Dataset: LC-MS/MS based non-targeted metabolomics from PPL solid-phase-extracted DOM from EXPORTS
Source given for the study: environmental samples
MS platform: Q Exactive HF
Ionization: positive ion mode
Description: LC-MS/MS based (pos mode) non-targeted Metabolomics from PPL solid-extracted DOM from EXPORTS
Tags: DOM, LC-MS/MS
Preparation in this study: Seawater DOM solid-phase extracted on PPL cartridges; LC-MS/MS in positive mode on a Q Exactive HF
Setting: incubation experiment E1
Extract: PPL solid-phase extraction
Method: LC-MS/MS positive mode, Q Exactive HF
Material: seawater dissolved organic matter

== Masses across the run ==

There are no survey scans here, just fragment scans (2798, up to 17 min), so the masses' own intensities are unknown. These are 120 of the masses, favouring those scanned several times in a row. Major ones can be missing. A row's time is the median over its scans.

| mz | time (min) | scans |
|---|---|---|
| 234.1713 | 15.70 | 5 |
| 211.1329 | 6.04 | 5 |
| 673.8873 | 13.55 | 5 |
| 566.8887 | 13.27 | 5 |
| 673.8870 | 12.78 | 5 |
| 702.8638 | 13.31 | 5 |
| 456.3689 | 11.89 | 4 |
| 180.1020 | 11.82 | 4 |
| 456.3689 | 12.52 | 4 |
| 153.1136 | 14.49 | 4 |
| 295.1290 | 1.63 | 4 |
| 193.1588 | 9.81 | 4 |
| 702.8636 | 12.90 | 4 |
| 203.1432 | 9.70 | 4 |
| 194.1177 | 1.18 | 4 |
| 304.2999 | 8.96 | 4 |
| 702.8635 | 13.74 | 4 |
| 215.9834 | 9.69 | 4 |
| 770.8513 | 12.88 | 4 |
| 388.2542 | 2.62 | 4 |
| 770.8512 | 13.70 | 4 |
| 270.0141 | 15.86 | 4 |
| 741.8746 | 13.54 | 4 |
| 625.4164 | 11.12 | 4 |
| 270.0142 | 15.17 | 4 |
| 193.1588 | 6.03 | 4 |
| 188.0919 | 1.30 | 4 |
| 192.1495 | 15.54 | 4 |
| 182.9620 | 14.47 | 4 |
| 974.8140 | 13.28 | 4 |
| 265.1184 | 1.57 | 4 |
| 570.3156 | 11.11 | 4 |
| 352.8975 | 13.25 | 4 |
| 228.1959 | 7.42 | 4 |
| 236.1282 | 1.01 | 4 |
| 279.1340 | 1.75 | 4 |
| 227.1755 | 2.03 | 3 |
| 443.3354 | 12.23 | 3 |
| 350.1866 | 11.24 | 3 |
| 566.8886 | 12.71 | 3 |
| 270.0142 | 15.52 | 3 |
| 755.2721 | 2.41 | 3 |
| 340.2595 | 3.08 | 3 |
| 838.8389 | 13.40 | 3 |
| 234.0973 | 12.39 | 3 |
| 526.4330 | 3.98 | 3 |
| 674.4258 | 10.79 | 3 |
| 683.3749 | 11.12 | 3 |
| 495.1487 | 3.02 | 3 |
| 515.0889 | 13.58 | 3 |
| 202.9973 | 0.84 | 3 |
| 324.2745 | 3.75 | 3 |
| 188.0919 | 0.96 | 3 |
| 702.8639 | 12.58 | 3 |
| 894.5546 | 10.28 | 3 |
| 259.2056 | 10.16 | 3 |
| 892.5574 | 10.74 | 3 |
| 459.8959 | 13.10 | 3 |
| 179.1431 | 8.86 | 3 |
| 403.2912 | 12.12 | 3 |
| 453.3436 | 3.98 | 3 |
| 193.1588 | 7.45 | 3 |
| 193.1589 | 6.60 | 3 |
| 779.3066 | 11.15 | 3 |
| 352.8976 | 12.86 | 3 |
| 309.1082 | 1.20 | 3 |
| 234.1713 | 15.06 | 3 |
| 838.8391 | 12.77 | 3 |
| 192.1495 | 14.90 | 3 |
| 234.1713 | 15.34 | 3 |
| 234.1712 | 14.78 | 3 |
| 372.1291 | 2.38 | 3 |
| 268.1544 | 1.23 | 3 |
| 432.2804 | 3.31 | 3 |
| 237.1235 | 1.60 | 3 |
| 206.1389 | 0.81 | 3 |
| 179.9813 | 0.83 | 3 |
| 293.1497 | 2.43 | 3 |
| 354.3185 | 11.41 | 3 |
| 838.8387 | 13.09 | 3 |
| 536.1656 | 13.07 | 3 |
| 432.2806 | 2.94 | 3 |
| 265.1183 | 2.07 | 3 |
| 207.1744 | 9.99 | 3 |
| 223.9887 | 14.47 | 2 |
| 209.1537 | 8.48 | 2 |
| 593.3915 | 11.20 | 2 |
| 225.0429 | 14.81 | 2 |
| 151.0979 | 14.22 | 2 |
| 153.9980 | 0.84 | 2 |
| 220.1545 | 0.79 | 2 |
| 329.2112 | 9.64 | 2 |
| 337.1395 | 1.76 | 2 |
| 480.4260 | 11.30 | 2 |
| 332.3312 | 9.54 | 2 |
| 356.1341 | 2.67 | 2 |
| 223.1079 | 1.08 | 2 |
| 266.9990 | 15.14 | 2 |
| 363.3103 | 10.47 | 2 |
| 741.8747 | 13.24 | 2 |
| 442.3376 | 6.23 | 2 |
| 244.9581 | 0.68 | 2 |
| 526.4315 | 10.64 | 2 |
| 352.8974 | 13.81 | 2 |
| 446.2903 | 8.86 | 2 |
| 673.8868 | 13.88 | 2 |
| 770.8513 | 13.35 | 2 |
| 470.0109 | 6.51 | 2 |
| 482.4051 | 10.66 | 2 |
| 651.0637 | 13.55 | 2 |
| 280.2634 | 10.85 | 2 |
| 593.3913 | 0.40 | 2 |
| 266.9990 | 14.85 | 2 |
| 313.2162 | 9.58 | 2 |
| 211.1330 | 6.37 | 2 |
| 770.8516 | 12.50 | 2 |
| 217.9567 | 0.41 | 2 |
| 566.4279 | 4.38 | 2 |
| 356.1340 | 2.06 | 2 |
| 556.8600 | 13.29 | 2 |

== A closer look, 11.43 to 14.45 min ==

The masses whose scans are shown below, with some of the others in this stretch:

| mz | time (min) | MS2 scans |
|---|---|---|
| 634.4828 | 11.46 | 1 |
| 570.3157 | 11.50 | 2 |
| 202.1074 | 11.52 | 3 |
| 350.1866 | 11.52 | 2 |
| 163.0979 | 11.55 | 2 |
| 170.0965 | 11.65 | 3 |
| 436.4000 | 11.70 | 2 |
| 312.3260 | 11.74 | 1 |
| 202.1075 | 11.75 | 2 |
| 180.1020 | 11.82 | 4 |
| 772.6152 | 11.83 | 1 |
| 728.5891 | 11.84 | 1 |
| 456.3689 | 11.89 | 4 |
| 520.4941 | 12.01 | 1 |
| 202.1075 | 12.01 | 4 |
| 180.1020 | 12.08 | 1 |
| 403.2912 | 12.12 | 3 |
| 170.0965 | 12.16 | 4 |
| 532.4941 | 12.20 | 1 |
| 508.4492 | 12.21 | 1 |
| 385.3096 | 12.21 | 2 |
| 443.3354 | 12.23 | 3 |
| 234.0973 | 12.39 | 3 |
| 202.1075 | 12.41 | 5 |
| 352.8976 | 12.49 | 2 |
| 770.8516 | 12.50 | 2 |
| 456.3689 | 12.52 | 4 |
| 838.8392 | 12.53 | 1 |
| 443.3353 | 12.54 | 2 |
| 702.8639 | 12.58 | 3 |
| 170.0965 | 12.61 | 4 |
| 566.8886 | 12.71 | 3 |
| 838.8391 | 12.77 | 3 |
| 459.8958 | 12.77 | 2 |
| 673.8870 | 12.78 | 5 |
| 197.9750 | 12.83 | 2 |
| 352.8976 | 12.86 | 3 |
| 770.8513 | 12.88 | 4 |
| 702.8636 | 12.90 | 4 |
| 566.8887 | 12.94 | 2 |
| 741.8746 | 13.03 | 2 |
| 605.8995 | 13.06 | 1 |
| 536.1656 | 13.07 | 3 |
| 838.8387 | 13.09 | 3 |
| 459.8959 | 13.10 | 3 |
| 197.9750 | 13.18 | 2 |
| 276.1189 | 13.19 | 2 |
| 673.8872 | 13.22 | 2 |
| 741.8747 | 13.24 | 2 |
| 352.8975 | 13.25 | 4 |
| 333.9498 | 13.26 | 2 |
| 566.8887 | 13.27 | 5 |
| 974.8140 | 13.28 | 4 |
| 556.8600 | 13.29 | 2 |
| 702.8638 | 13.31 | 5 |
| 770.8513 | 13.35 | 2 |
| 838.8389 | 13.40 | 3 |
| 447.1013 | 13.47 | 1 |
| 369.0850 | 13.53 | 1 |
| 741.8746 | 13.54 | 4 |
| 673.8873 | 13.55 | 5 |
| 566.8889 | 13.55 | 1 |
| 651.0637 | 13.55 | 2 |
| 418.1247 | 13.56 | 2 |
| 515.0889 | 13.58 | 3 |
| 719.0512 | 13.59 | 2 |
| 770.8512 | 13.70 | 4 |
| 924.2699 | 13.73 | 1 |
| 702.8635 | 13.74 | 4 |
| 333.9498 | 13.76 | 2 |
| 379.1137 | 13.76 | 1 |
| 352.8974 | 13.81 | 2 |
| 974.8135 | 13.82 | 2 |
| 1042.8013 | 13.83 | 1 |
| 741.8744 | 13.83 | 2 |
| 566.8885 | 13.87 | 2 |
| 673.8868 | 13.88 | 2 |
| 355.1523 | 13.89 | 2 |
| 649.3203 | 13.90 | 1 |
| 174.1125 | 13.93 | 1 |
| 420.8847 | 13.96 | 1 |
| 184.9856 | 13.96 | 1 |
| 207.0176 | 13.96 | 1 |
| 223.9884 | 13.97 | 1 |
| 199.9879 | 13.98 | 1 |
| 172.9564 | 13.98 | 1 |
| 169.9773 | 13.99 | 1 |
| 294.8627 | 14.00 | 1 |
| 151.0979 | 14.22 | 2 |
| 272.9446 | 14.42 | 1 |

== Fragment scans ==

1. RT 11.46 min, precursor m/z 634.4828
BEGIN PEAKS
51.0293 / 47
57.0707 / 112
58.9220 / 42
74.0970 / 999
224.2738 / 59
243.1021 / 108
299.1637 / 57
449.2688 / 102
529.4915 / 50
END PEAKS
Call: Small ions: 74.0970 C4H12N+. Candidate ion formulas, none certain: C41H64NO4+, score 0.48.

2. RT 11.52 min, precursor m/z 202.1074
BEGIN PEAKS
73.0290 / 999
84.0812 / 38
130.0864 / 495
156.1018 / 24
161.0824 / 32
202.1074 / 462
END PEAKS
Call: Ion formula C9H16NO4+; adduct and structure open. Likely class: Carboxylic acids and derivatives.
Annotated peaks: 73.0290 = C3H5O2+; 130.0864 = C6H12NO2+; 202.1074 = precursor

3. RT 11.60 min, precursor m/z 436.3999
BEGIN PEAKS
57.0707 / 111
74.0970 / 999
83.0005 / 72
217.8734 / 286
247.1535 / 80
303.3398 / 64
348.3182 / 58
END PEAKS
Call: Ion formula C24H54NO5+; adduct and structure open. Another ion of the same compound would help confirm this.
Annotated peaks: 57.0707 = C4H9+; 74.0970 = C4H12N+

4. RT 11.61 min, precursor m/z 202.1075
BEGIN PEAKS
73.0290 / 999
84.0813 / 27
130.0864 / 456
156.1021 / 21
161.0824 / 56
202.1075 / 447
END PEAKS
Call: Ion formula C9H16NO4+; adduct and structure open. Likely class: Carboxylic acids and derivatives.
Annotated peaks: 73.0290 = C3H5O2+; 130.0864 = C6H12NO2+; 202.1075 = precursor

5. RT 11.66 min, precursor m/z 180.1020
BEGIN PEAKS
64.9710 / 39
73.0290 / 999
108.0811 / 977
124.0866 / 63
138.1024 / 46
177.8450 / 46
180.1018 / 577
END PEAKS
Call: Ion formula C10H14NO2+; adduct and structure open.
Annotated peaks: 73.0290 = C3H5O2+; 108.0811 = C7H10N+; 180.1018 = precursor

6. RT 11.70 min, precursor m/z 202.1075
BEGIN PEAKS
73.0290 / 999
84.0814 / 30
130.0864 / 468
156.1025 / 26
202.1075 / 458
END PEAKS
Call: Ion formula C9H16NO4+; adduct and structure open. Likely class: Carboxylic acids and derivatives.
Annotated peaks: 73.0290 = C3H5O2+; 130.0864 = C6H12NO2+; 202.1075 = precursor

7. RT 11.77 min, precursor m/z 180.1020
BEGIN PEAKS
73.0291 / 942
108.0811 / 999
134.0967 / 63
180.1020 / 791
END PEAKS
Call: Ion formula C10H14NO2+; adduct and structure open.
Annotated peaks: 73.0291 = C3H5O2+; 108.0811 = C7H10N+; 134.0967 = C9H12N+; 180.1020 = precursor

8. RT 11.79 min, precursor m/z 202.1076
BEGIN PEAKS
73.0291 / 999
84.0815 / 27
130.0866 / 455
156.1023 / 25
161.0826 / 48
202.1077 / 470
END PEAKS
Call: Ion formula C9H16NO4+; adduct and structure open. Likely class: Carboxylic acids and derivatives.
Annotated peaks: 73.0291 = C3H5O2+; 130.0866 = C6H12NO2+; 202.1077 = precursor

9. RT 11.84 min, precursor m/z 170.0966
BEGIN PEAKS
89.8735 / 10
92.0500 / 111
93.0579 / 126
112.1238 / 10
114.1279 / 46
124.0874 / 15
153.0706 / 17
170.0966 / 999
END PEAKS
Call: Ion formula C12H12N+; adduct and structure open. Likely class: Benzene and substituted derivatives.
Annotated peaks: 92.0500 = C6H6N+; 93.0579 = C6H7N+•; 153.0706 = C12H9+; 170.0966 = precursor

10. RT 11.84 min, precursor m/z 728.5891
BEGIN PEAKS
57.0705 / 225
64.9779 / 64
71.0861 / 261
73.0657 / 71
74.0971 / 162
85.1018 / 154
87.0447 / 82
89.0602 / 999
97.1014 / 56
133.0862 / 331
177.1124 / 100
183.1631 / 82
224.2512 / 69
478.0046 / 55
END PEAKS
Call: [M+NH4]+ of C38H78O11; a weak lead is CCCCCCCCCCCCCCCCCCOCCOCCOCCOCCOCCOCCOCCOCCOCCOCCO or something close to it. Likely class: Organooxygen compounds.
Annotated peaks: 57.0705 = C4H9+; 71.0861 = C5H11+; 73.0657 = C4H9O+; 85.1018 = C6H13+; 87.0447 = C4H7O2+; 97.1014 = C7H13+

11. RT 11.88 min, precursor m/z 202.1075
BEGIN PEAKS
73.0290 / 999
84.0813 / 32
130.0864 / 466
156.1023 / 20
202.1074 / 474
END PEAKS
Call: Ion formula C9H16NO4+; adduct and structure open. Likely class: Carboxylic acids and derivatives.
Annotated peaks: 73.0290 = C3H5O2+; 130.0864 = C6H12NO2+; 202.1074 = precursor

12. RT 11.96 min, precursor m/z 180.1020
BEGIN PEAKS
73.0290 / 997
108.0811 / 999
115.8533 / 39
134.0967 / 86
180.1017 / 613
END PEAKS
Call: Ion formula C10H14NO2+; adduct and structure open.
Annotated peaks: 73.0290 = C3H5O2+; 108.0811 = C7H10N+; 134.0967 = C9H12N+; 180.1017 = precursor

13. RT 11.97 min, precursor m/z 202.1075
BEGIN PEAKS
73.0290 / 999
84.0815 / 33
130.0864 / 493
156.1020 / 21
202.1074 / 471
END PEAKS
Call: Ion formula C9H16NO4+; adduct and structure open. Likely class: Carboxylic acids and derivatives.
Annotated peaks: 73.0290 = C3H5O2+; 130.0864 = C6H12NO2+; 202.1074 = precursor

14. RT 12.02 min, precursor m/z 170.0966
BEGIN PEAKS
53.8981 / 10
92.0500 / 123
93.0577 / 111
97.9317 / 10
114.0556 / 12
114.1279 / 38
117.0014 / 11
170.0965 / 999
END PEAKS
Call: Ion formula C12H12N+; adduct and structure open. Likely class: Benzene and substituted derivatives.
Annotated peaks: 92.0500 = C6H6N+; 93.0577 = C6H7N+•; 170.0965 = precursor

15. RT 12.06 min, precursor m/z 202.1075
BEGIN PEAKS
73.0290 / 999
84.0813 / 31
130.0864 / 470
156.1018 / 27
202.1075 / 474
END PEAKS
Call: Ion formula C9H16NO4+; adduct and structure open. Likely class: Carboxylic acids and derivatives.
Annotated peaks: 73.0290 = C3H5O2+; 130.0864 = C6H12NO2+; 202.1075 = precursor

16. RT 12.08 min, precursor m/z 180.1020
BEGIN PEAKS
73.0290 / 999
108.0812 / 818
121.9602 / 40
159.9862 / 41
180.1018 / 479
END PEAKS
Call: Ion C10H14NO2+, likely [M+H]+ of C10H13NO2; structure open.
Annotated peaks: 73.0290 = C3H5O2+; 108.0812 = C7H10N+; 180.1018 = precursor

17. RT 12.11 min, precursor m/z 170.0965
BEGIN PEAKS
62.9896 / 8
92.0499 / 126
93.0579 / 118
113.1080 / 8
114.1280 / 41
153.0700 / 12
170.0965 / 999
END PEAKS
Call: Ion formula C12H12N+; adduct and structure open. Likely class: Benzene and substituted derivatives.
Annotated peaks: 92.0499 = C6H6N+; 93.0579 = C6H7N+•; 153.0700 = C12H9+; 170.0965 = precursor

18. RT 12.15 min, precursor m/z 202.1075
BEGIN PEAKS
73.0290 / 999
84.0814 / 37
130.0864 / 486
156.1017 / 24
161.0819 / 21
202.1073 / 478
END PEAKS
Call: Ion formula C9H16NO4+; adduct and structure open. Likely class: Carboxylic acids and derivatives.
Annotated peaks: 73.0290 = C3H5O2+; 130.0864 = C6H12NO2+; 202.1073 = precursor

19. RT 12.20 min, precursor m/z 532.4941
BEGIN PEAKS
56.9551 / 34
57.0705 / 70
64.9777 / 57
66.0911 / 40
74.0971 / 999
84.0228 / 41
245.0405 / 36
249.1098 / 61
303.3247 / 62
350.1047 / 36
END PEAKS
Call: Small ions: 74.0971 C4H12N+, 57.0705 C4H9+. Candidate ion formulas, none certain: C31H66NO5+, score 0.63.

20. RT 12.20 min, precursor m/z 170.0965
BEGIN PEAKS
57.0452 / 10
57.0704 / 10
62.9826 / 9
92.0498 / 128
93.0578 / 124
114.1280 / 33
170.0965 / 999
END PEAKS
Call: Ion formula C12H12N+; adduct and structure open. Likely class: Benzene and substituted derivatives.
Annotated peaks: 92.0498 = C6H6N+; 93.0578 = C6H7N+•; 170.0965 = precursor

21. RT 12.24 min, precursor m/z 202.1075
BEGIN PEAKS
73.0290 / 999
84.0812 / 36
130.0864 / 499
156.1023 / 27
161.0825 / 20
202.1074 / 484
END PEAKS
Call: Ion formula C9H16NO4+; adduct and structure open. Likely class: Carboxylic acids and derivatives.
Annotated peaks: 73.0290 = C3H5O2+; 130.0864 = C6H12NO2+; 202.1074 = precursor

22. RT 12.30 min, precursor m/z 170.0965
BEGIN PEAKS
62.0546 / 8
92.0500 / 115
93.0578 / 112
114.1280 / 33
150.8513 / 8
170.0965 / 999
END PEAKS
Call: Ion formula C12H12N+; adduct and structure open. Likely class: Benzene and substituted derivatives.
Annotated peaks: 92.0500 = C6H6N+; 93.0578 = C6H7N+•; 170.0965 = precursor

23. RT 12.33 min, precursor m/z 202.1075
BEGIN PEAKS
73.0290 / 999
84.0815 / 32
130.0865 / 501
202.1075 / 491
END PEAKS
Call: Ion formula C9H16NO4+; adduct and structure open. Likely class: Carboxylic acids and derivatives.
Annotated peaks: 73.0290 = C3H5O2+; 130.0865 = C6H12NO2+; 202.1075 = precursor

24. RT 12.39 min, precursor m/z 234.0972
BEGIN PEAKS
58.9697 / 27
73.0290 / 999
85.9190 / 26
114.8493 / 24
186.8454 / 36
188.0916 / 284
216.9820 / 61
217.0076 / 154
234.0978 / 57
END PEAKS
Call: Ion formula C9H16NO6+; adduct and structure open.
Annotated peaks: 73.0290 = C3H5O2+; 188.0916 = C8H14NO4+; 234.0978 = precursor

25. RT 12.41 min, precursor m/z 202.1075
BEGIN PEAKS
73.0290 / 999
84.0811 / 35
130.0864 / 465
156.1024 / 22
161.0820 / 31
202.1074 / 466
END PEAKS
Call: Ion formula C9H16NO4+; adduct and structure open. Likely class: Carboxylic acids and derivatives.
Annotated peaks: 73.0290 = C3H5O2+; 130.0864 = C6H12NO2+; 202.1074 = precursor

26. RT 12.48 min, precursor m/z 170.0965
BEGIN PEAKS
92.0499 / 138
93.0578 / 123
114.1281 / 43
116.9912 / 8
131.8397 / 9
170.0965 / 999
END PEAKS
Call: Ion formula C12H12N+; adduct and structure open. Likely class: Benzene and substituted derivatives.
Annotated peaks: 92.0499 = C6H6N+; 93.0578 = C6H7N+•; 170.0965 = precursor

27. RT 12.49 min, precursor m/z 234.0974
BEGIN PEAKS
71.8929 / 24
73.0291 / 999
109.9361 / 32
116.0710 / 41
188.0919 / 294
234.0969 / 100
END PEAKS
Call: Ion formula C9H16NO6+; adduct and structure open. Likely class: Carboxylic acids and derivatives.
Chance of each structure for C9H15NO6 [M+H]+: 2-[bis(2-formyloxyethyl)amino]ethyl formate, O=COCCN(CCOC=O)CCOC=O, p=0.42; 3-[bis(2-formyloxyethyl)amino]propanoic acid, O=COCCN(CCOC=O)CCC(=O)O, p=0.05; 3-[bis(2-carboxyethyl)amino]propanoic acid, O=C(O)CCN(CCC(=O)O)CCC(=O)O, p=0.04; other, p=0.49
Annotated peaks: 73.0291 = C3H5O2+; 116.0710 = C5H10NO2+; 188.0919 = C8H14NO4+; 234.0969 = precursor

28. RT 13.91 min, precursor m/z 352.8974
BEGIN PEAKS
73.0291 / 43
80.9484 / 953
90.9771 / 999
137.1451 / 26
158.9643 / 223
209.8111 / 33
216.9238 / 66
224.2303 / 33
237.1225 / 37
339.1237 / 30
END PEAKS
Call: Reads as inorganic or metal-containing ion.

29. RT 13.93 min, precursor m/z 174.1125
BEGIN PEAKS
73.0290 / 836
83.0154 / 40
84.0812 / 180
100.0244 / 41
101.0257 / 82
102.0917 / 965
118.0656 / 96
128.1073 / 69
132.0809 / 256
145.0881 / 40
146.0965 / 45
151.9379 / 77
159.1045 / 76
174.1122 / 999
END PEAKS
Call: Ion formula probably C8H16NO3+.
Annotated peaks: 73.0290 = C3H5O2+; 84.0812 = C5H10N+; 102.0917 = C5H12NO+; 128.1073 = C7H14NO+; 174.1122 = precursor

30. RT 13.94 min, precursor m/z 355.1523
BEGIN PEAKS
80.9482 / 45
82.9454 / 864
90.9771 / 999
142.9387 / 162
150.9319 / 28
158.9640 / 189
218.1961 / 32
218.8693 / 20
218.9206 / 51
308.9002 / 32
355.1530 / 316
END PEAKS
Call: Reads as siloxane background ion. This scan alone may not settle the call.

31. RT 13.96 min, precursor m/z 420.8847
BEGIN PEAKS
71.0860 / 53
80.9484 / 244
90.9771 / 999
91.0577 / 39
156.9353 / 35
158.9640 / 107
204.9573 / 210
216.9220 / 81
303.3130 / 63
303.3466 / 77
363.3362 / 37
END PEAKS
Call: Reads as inorganic or metal-containing ion.

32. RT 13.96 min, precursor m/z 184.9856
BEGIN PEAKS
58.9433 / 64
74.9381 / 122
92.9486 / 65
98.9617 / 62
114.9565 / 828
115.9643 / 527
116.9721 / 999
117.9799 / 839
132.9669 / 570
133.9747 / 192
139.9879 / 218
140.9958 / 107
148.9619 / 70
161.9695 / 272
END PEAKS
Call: Reads as inorganic or metal-containing ion.

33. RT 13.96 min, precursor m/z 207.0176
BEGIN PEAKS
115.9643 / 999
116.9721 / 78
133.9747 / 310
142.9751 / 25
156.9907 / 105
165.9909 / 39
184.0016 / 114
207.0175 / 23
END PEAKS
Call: Reads as inorganic or metal-containing ion. This scan alone may not settle the call.

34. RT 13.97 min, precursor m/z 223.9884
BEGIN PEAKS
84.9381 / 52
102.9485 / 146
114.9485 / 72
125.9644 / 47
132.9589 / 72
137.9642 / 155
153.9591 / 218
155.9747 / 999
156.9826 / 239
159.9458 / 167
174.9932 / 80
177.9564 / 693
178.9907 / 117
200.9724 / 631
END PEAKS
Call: Reads as inorganic or metal-containing ion.

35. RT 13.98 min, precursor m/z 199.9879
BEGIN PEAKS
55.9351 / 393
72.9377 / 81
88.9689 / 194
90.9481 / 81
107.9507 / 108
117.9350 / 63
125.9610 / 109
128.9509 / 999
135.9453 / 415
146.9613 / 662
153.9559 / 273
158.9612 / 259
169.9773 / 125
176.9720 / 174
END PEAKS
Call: Reads as inorganic or metal-containing ion.

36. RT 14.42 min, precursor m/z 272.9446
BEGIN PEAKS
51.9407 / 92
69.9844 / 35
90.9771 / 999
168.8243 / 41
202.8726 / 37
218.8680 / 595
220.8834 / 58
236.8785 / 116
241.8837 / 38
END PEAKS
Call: Reads as inorganic or metal-containing ion.

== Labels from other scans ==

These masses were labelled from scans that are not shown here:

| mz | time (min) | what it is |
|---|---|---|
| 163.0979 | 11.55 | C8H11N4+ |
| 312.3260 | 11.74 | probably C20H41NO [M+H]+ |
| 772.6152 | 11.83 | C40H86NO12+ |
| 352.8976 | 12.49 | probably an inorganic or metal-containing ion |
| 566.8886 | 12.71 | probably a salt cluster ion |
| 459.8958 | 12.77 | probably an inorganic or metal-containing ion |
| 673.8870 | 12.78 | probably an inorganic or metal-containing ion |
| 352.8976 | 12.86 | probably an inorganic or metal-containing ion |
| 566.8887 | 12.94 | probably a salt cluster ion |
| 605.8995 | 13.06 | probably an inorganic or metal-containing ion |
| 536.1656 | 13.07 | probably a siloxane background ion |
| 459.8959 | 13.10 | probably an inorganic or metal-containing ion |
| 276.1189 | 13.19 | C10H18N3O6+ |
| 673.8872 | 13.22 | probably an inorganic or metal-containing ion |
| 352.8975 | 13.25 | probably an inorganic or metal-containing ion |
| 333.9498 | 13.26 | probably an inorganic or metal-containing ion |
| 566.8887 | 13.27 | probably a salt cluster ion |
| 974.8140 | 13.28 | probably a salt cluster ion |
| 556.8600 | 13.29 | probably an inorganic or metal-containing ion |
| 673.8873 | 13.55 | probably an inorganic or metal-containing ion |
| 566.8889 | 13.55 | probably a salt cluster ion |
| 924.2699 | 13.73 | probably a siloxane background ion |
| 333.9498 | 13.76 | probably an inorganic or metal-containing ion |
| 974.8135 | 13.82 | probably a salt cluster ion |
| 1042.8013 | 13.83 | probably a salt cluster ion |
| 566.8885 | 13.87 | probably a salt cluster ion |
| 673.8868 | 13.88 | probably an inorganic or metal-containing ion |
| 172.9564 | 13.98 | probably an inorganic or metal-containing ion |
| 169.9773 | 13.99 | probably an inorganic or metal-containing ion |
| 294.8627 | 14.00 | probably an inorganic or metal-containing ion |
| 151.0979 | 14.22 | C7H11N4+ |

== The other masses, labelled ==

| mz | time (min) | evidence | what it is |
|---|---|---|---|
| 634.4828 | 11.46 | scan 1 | no label |
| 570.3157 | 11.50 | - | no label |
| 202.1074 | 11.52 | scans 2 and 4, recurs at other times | C9H16NO4+ (perhaps background, or a peak's tail) |
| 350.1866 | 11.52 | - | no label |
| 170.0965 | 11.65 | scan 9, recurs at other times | C12H12N+ (perhaps background, or a peak's tail) |
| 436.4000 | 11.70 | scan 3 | probably C24H54NO5+, in a PEG-type series, so probably a contaminant |
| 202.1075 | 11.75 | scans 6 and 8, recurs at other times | C9H16NO4+ (perhaps background, or a peak's tail) |
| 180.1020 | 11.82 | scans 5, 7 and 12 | C10H14NO2+ |
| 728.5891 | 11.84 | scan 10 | tentatively CCCCCCCCCCCCCCCCCCOCCOCCOCCOCCOCCOCCOCCOCCOCCOCCO or an isomer, C38H78O11 [M+NH4]+, usually a lab contaminant |
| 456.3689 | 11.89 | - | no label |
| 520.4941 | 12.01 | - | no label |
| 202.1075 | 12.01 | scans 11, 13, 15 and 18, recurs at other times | C9H16NO4+ (perhaps background, or a peak's tail) |
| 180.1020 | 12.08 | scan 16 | probably C10H13NO2 [M+H]+ |
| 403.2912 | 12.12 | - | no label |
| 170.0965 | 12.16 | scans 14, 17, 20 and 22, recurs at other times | C12H12N+ (perhaps background, or a peak's tail) |
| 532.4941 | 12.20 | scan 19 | no label |
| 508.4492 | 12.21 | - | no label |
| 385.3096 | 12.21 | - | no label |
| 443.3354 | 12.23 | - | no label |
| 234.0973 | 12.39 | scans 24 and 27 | C9H16NO6+ |
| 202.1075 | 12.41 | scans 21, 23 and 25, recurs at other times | C9H16NO4+ (perhaps background, or a peak's tail) |
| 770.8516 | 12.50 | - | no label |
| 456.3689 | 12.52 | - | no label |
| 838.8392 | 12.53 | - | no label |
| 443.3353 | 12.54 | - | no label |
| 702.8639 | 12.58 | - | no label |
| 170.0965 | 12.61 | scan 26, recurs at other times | C12H12N+ (perhaps background, or a peak's tail) |
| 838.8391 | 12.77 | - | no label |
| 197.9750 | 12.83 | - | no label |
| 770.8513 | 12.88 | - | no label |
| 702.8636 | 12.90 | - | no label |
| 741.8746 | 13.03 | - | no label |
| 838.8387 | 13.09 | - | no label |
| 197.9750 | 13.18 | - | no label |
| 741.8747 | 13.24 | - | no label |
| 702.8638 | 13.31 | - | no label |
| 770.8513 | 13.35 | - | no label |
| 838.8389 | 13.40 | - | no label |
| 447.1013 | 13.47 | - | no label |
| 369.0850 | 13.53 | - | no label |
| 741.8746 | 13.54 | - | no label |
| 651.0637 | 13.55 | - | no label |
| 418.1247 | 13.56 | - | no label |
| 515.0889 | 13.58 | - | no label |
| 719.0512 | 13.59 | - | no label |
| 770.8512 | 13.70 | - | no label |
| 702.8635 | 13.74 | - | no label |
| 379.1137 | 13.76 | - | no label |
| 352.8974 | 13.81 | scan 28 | probably an inorganic or metal-containing ion |
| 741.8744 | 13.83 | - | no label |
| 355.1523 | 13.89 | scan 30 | probably a siloxane background ion |
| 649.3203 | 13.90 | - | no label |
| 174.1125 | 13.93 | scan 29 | tentatively C8H16NO3+ |
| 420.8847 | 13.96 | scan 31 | probably an inorganic or metal-containing ion |
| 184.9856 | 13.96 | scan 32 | probably an inorganic or metal-containing ion |
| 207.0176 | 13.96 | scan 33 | probably an inorganic or metal-containing ion |
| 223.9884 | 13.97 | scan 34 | probably an inorganic or metal-containing ion |
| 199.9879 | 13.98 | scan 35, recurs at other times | probably an inorganic or metal-containing ion (perhaps background, or a peak's tail) |
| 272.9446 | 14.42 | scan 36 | probably an inorganic or metal-containing ion |